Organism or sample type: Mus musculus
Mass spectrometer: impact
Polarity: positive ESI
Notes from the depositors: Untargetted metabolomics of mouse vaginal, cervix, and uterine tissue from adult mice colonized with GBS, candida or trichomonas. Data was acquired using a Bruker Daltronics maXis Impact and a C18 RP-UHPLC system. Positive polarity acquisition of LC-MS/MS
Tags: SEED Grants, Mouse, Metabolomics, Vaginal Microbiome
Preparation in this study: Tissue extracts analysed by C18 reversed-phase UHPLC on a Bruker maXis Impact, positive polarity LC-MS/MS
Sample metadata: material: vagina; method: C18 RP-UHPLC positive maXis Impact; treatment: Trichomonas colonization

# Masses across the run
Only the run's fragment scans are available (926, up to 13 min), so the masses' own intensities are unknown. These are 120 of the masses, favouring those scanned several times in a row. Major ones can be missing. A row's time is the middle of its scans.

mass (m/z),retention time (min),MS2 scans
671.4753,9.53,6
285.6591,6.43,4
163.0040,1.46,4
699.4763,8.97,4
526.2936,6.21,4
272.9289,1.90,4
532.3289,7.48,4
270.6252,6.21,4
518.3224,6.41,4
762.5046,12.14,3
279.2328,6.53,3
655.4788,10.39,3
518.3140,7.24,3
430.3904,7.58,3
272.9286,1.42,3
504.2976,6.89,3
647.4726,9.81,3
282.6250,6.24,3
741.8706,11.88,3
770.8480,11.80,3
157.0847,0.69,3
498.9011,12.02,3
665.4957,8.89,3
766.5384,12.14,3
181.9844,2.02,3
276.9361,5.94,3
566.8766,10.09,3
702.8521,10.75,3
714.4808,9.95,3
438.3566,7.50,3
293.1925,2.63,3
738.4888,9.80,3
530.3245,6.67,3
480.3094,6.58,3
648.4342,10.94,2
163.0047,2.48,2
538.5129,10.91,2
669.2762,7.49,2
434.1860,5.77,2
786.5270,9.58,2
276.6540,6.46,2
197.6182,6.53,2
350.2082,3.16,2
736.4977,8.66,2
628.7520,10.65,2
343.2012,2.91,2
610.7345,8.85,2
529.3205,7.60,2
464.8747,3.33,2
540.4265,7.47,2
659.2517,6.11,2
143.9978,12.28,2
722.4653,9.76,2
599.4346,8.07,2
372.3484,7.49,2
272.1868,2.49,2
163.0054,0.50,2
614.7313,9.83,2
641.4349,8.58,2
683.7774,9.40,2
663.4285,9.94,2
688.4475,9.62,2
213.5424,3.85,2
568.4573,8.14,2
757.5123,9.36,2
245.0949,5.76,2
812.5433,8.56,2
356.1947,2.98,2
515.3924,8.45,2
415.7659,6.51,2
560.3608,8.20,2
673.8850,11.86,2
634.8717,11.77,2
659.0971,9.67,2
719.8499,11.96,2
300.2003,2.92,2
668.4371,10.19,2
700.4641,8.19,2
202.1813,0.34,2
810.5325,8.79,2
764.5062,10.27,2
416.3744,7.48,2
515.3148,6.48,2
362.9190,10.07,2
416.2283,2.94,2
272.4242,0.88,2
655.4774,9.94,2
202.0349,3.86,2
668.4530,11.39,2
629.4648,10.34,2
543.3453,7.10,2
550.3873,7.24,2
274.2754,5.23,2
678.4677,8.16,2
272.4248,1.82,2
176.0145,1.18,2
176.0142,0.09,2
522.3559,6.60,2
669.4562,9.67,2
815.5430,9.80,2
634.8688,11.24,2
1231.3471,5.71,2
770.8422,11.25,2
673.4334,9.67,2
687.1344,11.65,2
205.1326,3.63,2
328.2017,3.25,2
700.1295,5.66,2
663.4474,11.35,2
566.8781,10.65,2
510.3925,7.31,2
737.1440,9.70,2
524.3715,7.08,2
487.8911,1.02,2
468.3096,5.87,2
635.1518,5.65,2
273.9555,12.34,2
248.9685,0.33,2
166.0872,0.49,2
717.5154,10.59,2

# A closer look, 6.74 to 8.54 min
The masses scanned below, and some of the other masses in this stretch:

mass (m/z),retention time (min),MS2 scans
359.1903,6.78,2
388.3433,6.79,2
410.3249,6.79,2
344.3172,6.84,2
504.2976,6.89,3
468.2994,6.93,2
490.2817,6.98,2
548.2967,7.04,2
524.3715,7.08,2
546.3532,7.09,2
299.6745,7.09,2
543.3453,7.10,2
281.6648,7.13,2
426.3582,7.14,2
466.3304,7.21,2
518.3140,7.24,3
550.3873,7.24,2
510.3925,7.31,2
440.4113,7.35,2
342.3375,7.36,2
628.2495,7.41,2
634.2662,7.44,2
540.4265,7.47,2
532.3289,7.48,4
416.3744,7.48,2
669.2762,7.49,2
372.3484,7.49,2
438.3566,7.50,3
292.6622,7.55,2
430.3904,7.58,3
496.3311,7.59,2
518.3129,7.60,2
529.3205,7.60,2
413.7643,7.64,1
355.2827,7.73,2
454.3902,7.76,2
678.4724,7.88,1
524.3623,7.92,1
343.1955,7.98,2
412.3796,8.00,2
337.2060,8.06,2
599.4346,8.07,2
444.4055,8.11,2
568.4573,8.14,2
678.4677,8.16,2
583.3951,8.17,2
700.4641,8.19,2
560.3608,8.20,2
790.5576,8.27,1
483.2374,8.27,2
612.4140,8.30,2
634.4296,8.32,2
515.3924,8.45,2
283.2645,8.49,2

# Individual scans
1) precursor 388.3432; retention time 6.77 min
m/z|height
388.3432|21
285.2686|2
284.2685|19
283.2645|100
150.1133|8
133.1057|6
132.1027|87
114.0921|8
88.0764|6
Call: [M+H]+ of C22H45NO4; probably 2-[bis(2-hydroxyethyl)amino]ethyl hexadecanoate, CCCCCCCCCCCCCCCC(=O)OCCN(CCO)CCO or a near isomer. Confidence 0.71. Likely class: Fatty Acyls.

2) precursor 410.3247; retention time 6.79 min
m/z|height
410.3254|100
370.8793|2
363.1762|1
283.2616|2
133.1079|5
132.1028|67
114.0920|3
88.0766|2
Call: Elutes with scan 1, and the two masses fit one molecule, C22H45NO4, as [M+H]+ there and [M+Na]+ here. The ion is then C22H45NNaO4+.
Chance of each structure for C22H45NO4 [M+Na]+: 2-[bis(2-hydroxyethyl)amino]ethyl hexadecanoate, CCCCCCCCCCCCCCCC(=O)OCCN(CCO)CCO: 46%; something else: 54%

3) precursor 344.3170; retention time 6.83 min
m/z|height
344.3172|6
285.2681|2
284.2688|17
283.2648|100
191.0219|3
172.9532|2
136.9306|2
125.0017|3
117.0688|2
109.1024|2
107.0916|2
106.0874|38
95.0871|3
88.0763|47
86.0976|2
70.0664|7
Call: Tentatively N,N-bis(2-hydroxyethyl)hexadecanamide, CCCCCCCCCCCCCCCC(=O)N(CCO)CCO or a related isomer (C20H41NO3, [M+H]+). Confidence 0.51. Likely class: Fatty Acyls.
Chance of each structure for C20H41NO3 [M+H]+: N,N-bis(2-hydroxyethyl)hexadecanamide, CCCCCCCCCCCCCCCC(=O)N(CCO)CCO: 23%; 2-(2-hydroxyethylamino)ethyl hexadecanoate, CCCCCCCCCCCCCCCC(=O)OCCNCCO (in silico): 5%; something else: 72%

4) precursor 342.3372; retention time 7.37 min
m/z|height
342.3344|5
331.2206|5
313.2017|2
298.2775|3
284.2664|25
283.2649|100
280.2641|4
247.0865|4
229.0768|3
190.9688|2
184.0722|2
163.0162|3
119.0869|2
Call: Ion formula C21H44NO2+; adduct and structure open. This scan alone may not settle the call. Confidence 0.91.

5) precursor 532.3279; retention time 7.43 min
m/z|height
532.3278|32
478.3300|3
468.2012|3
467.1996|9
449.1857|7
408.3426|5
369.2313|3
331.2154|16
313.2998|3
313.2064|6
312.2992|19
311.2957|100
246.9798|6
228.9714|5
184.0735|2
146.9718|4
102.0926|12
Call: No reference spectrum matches. Candidate ion formulas, none certain: C30H46NO7+, score 0.43.

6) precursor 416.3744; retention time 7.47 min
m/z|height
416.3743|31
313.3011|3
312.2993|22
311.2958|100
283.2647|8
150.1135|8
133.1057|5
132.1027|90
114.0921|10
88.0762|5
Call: Tentatively CCCCCCCCCCCCCCCCCC(=O)OCCN(CCO)CCO or a related isomer (C24H49NO4, [M+H]+). Confidence 0.63. Likely class: Fatty Acyls.

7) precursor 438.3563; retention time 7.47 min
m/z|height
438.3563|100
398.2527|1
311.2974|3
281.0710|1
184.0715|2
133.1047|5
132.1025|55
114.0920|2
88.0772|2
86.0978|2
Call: Comes out with scan 6, and together they fit one molecule, C24H49NO4, as [M+H]+ there and [M+Na]+ here. That would make the ion C24H49NNaO4+.
Chance of each structure for C24H49NO4 [M+Na]+: CCCCCCCCCCCCCCCCCC(=O)OCCN(CCO)CCO: 46%; something else: 54%

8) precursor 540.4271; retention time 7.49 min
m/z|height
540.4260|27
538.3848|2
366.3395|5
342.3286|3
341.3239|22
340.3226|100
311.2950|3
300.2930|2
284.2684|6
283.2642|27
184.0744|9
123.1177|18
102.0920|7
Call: Ion C31H58NO6+, likely [M+H]+ of C31H57NO6; structure open. Confidence 0.81. Likely class: Fatty Acyls.
Chance of each structure for C31H57NO6 [M+H]+: CCCCCCCCCCCCCCCC(=O)OCCN1C(C)(C)CC(OC(=O)CCC(=O)O)CC1(C)C (in silico): 23%; something else: 77%

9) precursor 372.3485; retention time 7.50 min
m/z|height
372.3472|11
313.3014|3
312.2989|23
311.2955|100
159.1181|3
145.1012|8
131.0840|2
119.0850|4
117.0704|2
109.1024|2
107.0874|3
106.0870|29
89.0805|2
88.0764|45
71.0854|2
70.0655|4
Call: Tentatively N,N-bis(2-hydroxyethyl)octadecanamide, CCCCCCCCCCCCCCCCCC(=O)N(CCO)CCO or a related isomer (C22H45NO3, [M+H]+). Confidence 0.51. Likely class: Fatty Acyls.
Chance of each structure for C22H45NO3 [M+H]+: N,N-bis(2-hydroxyethyl)octadecanamide, CCCCCCCCCCCCCCCCCC(=O)N(CCO)CCO: 35%; 2-(2-hydroxyethylamino)ethyl octadecanoate, CCCCCCCCCCCCCCCCCC(=O)OCCNCCO: 4%; something else: 61%

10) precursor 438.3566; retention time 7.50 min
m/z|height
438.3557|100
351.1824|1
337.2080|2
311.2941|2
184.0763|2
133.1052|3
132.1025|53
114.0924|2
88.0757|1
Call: Elutes with scan 6, and the two masses fit one molecule, C24H49NO4, as [M+H]+ there and [M+Na]+ here. That would make the ion C24H49NNaO4+.
Chance of each structure for C24H49NO4 [M+Na]+: CCCCCCCCCCCCCCCCCC(=O)OCCN(CCO)CCO: 46%; something else: 54%

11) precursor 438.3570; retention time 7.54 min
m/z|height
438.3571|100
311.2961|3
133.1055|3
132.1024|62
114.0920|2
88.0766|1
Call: Elutes with scan 6, and together they fit one molecule, C24H49NO4, as [M+H]+ there and [M+Na]+ here. That would make the ion C24H49NNaO4+.
Chance of each structure for C24H49NO4 [M+Na]+: CCCCCCCCCCCCCCCCCC(=O)OCCN(CCO)CCO: 46%; something else: 54%

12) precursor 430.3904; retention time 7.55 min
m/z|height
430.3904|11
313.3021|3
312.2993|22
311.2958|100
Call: Tentatively bis(2-hydroxyethyl)-methyl-(2-octadecanoyloxyethyl)azanium, CCCCCCCCCCCCCCCCCC(=O)OCC[N+](C)(CCO)CCO or a related isomer (C25H52NO4, [M]+). Confidence 0.62.

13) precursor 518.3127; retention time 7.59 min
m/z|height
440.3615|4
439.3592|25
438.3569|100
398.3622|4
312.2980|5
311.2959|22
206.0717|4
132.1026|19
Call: Ion C24H49NNaO7S+, likely [M+Na]+ of C24H49NO7S; structure open. Confidence 0.89.
Chance of each structure for C24H49NO7S [M+Na]+: CCCCCCCCCCCCCCCCCC(=O)OCCN(CCO)CCOS(=O)(=O)O (in silico): 21%; something else: 79%

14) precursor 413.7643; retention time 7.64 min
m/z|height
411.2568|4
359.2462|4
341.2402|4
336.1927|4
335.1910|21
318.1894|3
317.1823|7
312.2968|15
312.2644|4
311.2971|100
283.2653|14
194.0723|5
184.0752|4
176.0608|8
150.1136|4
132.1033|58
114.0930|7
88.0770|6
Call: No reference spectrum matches. Formula: undetermined.

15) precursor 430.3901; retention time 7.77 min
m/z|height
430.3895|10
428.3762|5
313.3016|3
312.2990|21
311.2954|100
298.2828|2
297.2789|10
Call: Tentatively bis(2-hydroxyethyl)-methyl-(2-octadecanoyloxyethyl)azanium, CCCCCCCCCCCCCCCCCC(=O)OCC[N+](C)(CCO)CCO or a related isomer (C25H52NO4, [M]+). Confidence 0.62.

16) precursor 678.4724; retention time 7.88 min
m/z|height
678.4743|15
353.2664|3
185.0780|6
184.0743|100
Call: Probably PC 27:1;O, C35H68NO9P, as [M+H]+. Confidence 0.71.

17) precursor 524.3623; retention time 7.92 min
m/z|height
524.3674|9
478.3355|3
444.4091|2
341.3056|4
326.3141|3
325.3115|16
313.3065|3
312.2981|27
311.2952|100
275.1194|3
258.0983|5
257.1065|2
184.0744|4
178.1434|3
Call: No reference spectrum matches. Candidate ion formulas, none certain: C26H54NO7S+, score 0.22.

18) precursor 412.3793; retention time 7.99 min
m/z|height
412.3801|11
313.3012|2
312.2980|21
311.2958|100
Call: Tentative composition C25H50NO3+. Confidence 0.74.
Chance of each structure for C25H50NO3 [M]+: 2-(4-methylmorpholin-4-ium-4-yl)ethyl octadecanoate, CCCCCCCCCCCCCCCCCC(=O)OCC[N+]1(C)CCOCC1: 24%; something else: 76%

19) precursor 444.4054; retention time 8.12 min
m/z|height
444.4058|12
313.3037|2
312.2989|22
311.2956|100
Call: Tentative composition C26H54NO4+. Confidence 0.68.
Chance of each structure for C26H54NO4 [M]+: CCCCCCCCCCCCCCCCCC(=O)OCC[N+](C)(C)CCOCCO (in silico): 11%; something else: 89%

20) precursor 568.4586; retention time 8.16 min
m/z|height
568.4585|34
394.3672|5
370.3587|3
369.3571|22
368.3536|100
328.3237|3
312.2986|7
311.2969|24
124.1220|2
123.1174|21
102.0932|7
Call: Ion C33H62NO6+, likely [M+H]+ of C33H61NO6; structure open. Confidence 0.88.
Chance of each structure for C33H61NO6 [M+H]+: CCCCCCCCCCCCCCCCCC(=O)OCCN1C(C)(C)CC(OC(=O)CCC(=O)O)CC1(C)C (in silico): 22%; something else: 78%

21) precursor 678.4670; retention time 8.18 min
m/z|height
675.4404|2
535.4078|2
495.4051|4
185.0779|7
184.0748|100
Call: Ion C35H69NO9P+, likely [M+H]+ of C35H68NO9P; structure open. Confidence 0.79. Likely class: Glycerophospholipids.

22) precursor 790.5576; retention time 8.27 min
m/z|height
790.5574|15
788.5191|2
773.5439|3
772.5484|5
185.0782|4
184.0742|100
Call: Ion C42H81NO10P+, likely [M+H]+ of C42H80NO10P; structure open. Confidence 0.93. Likely class: Glycerophospholipids.

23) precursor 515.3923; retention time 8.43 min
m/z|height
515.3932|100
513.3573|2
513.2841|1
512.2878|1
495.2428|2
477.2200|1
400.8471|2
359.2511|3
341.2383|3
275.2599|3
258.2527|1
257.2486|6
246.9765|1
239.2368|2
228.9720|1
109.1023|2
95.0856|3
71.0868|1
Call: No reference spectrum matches. Formula: undetermined.

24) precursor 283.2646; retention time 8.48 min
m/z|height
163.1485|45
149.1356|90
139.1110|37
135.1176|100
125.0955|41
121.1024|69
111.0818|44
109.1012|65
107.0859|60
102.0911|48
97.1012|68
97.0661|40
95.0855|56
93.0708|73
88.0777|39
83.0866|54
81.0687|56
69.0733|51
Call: Ion formula C18H35O2+; adduct and structure open. Confidence 1.00.

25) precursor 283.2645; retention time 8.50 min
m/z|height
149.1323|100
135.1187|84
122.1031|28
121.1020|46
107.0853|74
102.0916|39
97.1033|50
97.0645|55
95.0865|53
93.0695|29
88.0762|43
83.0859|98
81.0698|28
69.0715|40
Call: Ion formula C18H35O2+; adduct and structure open. This scan alone may not settle the call. Confidence 0.93.

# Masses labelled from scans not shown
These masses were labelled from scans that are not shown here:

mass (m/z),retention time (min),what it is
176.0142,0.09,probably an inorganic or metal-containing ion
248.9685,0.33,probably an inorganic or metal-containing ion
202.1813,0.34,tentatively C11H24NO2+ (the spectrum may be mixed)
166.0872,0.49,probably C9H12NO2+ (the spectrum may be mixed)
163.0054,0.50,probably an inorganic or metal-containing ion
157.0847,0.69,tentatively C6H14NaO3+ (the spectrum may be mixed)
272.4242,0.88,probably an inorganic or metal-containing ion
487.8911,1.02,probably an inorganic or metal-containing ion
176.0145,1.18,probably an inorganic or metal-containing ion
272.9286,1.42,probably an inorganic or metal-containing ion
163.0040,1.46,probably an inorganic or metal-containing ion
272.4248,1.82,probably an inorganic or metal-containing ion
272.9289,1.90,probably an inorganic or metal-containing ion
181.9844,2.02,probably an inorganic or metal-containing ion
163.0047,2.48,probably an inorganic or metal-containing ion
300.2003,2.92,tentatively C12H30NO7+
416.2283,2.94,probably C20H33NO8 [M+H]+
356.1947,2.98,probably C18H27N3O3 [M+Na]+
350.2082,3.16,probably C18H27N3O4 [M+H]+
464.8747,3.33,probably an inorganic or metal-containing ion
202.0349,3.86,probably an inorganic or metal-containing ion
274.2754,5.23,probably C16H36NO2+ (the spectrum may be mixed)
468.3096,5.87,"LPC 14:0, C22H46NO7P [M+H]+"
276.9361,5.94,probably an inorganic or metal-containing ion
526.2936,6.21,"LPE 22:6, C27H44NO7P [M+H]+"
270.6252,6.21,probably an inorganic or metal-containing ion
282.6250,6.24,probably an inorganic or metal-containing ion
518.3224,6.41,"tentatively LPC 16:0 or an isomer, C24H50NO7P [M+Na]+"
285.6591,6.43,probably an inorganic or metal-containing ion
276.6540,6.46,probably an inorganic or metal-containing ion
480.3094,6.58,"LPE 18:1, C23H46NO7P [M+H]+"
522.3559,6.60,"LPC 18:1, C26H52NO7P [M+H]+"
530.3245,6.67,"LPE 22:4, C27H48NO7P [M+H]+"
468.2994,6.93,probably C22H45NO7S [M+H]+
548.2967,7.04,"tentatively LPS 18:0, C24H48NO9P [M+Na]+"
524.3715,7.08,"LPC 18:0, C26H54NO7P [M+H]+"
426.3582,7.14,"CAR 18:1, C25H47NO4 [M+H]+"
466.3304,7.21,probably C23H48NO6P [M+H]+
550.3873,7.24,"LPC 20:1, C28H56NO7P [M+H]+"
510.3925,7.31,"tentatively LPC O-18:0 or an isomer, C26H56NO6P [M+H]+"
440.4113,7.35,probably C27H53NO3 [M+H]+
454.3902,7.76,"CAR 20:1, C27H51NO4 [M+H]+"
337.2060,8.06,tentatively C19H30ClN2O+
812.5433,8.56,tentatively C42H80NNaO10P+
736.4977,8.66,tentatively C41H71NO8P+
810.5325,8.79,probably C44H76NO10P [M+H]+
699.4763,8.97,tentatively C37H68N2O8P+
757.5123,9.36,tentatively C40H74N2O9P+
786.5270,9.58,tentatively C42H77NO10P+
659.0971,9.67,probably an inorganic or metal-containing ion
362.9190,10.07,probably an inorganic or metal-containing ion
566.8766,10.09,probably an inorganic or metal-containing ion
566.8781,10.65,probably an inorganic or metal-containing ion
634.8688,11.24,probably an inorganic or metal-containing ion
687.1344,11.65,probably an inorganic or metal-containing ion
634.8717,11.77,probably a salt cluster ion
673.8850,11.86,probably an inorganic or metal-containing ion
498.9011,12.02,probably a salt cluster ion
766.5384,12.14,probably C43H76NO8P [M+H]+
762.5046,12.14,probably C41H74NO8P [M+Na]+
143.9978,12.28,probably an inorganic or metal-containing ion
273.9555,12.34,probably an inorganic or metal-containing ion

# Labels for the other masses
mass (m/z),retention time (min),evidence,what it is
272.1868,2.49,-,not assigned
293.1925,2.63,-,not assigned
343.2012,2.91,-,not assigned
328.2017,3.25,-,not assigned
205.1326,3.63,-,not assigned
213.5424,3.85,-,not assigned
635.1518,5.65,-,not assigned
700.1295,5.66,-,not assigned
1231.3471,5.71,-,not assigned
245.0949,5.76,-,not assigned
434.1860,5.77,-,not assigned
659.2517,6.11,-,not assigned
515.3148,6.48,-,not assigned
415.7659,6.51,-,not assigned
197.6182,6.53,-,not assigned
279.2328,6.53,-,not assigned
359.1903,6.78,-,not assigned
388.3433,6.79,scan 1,"likely 2-[bis(2-hydroxyethyl)amino]ethyl hexadecanoate or an isomer, C22H45NO4 [M+H]+, usually a lab contaminant"
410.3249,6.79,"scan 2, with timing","probably [M+Na]+ of the molecule that gives 388.3433 (C22H45NO4), usually a lab contaminant"
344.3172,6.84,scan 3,"tentatively N,N-bis(2-hydroxyethyl)hexadecanamide or an isomer, C20H41NO3 [M+H]+, usually a lab contaminant"
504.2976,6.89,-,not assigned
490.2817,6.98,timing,probably [M+Na]+ of the molecule that gives 468.2994 (C22H45NO7S)
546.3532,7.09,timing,probably [M+Na]+ of the molecule that gives 524.3715 (LPC 18:0)
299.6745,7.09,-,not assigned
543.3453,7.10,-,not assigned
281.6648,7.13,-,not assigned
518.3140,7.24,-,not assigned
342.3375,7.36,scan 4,probably C21H44NO2+
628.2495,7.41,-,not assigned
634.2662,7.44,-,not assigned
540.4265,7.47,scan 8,probably C31H57NO6 [M+H]+
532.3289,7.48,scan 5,not assigned
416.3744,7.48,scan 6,"tentatively CCCCCCCCCCCCCCCCCC(=O)OCCN(CCO)CCO or an isomer, C24H49NO4 [M+H]+, usually a lab contaminant"
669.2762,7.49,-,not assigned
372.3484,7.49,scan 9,"tentatively N,N-bis(2-hydroxyethyl)octadecanamide or an isomer, C22H45NO3 [M+H]+, usually a lab contaminant"
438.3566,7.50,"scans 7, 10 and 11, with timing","probably [M+Na]+ of the molecule that gives 416.3744 (tentatively CCCCCCCCCCCCCCCCCC(=O)OCCN(CCO)CCO or an isomer), usually a lab contaminant"
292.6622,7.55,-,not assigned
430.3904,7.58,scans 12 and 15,"tentatively bis(2-hydroxyethyl)-methyl-(2-octadecanoyloxyethyl)azanium or an isomer, C25H52NO4 [M]+, usually a lab contaminant"
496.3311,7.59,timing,probably [M+H]+ of the molecule that gives 518.3129 (C24H49NO7S)
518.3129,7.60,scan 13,probably C24H49NO7S [M+Na]+
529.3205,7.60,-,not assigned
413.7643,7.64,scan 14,not assigned
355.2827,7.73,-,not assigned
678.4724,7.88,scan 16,"likely PC 27:1;O, C35H68NO9P [M+H]+"
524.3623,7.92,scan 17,not assigned
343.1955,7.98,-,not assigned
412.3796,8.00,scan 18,tentatively C25H50NO3+
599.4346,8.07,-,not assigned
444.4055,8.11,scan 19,tentatively C26H54NO4+
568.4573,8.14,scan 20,probably C33H61NO6 [M+H]+
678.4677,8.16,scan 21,probably C35H68NO9P [M+H]+
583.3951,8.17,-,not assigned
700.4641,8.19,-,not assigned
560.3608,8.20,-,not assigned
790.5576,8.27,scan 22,probably C42H80NO10P [M+H]+
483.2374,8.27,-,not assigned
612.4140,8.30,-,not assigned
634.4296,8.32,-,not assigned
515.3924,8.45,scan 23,not assigned
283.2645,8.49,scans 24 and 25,C18H35O2+
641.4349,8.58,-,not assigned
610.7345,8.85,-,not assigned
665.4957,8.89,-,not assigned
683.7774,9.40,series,"likely an ethoxylated polymer, in a series 44.026 Da apart in neutral mass"
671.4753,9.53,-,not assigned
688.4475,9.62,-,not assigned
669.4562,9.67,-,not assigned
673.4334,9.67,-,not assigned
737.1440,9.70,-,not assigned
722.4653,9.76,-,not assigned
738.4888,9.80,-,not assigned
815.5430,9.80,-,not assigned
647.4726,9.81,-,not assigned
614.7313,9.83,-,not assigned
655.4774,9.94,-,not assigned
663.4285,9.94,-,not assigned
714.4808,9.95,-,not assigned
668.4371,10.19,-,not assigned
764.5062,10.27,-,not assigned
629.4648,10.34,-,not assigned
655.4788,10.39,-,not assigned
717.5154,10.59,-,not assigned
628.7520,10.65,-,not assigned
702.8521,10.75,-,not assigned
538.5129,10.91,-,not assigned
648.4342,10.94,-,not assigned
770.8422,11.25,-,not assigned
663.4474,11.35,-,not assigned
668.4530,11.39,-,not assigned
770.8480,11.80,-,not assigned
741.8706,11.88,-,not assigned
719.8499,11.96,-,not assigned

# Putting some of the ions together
- At 6.79 min, 2 masses probably come from one molecule, likely 2-[bis(2-hydroxyethyl)amino]ethyl hexadecanoate or an isomer (C22H45NO4), usually a lab contaminant: 388.3433 [M+H]+ and 410.3249 [M+Na]+.
- At 6.93 min, 2 masses probably come from one molecule, C22H45NO7S: 468.2994 [M+H]+ and 490.2817 [M+Na]+.
- At 7.08 min, 2 masses probably come from one molecule, LPC 18:0 (C26H54NO7P): 524.3715 [M+H]+ and 546.3532 [M+Na]+.
- At 7.48 min, 2 masses probably come from one molecule, tentatively CCCCCCCCCCCCCCCCCC(=O)OCCN(CCO)CCO or an isomer (C24H49NO4), usually a lab contaminant: 416.3744 [M+H]+ and 438.3566 [M+Na]+.
- At 7.60 min, 2 masses probably come from one molecule, C24H49NO7S: 518.3129 [M+Na]+ and 496.3311 [M+H]+.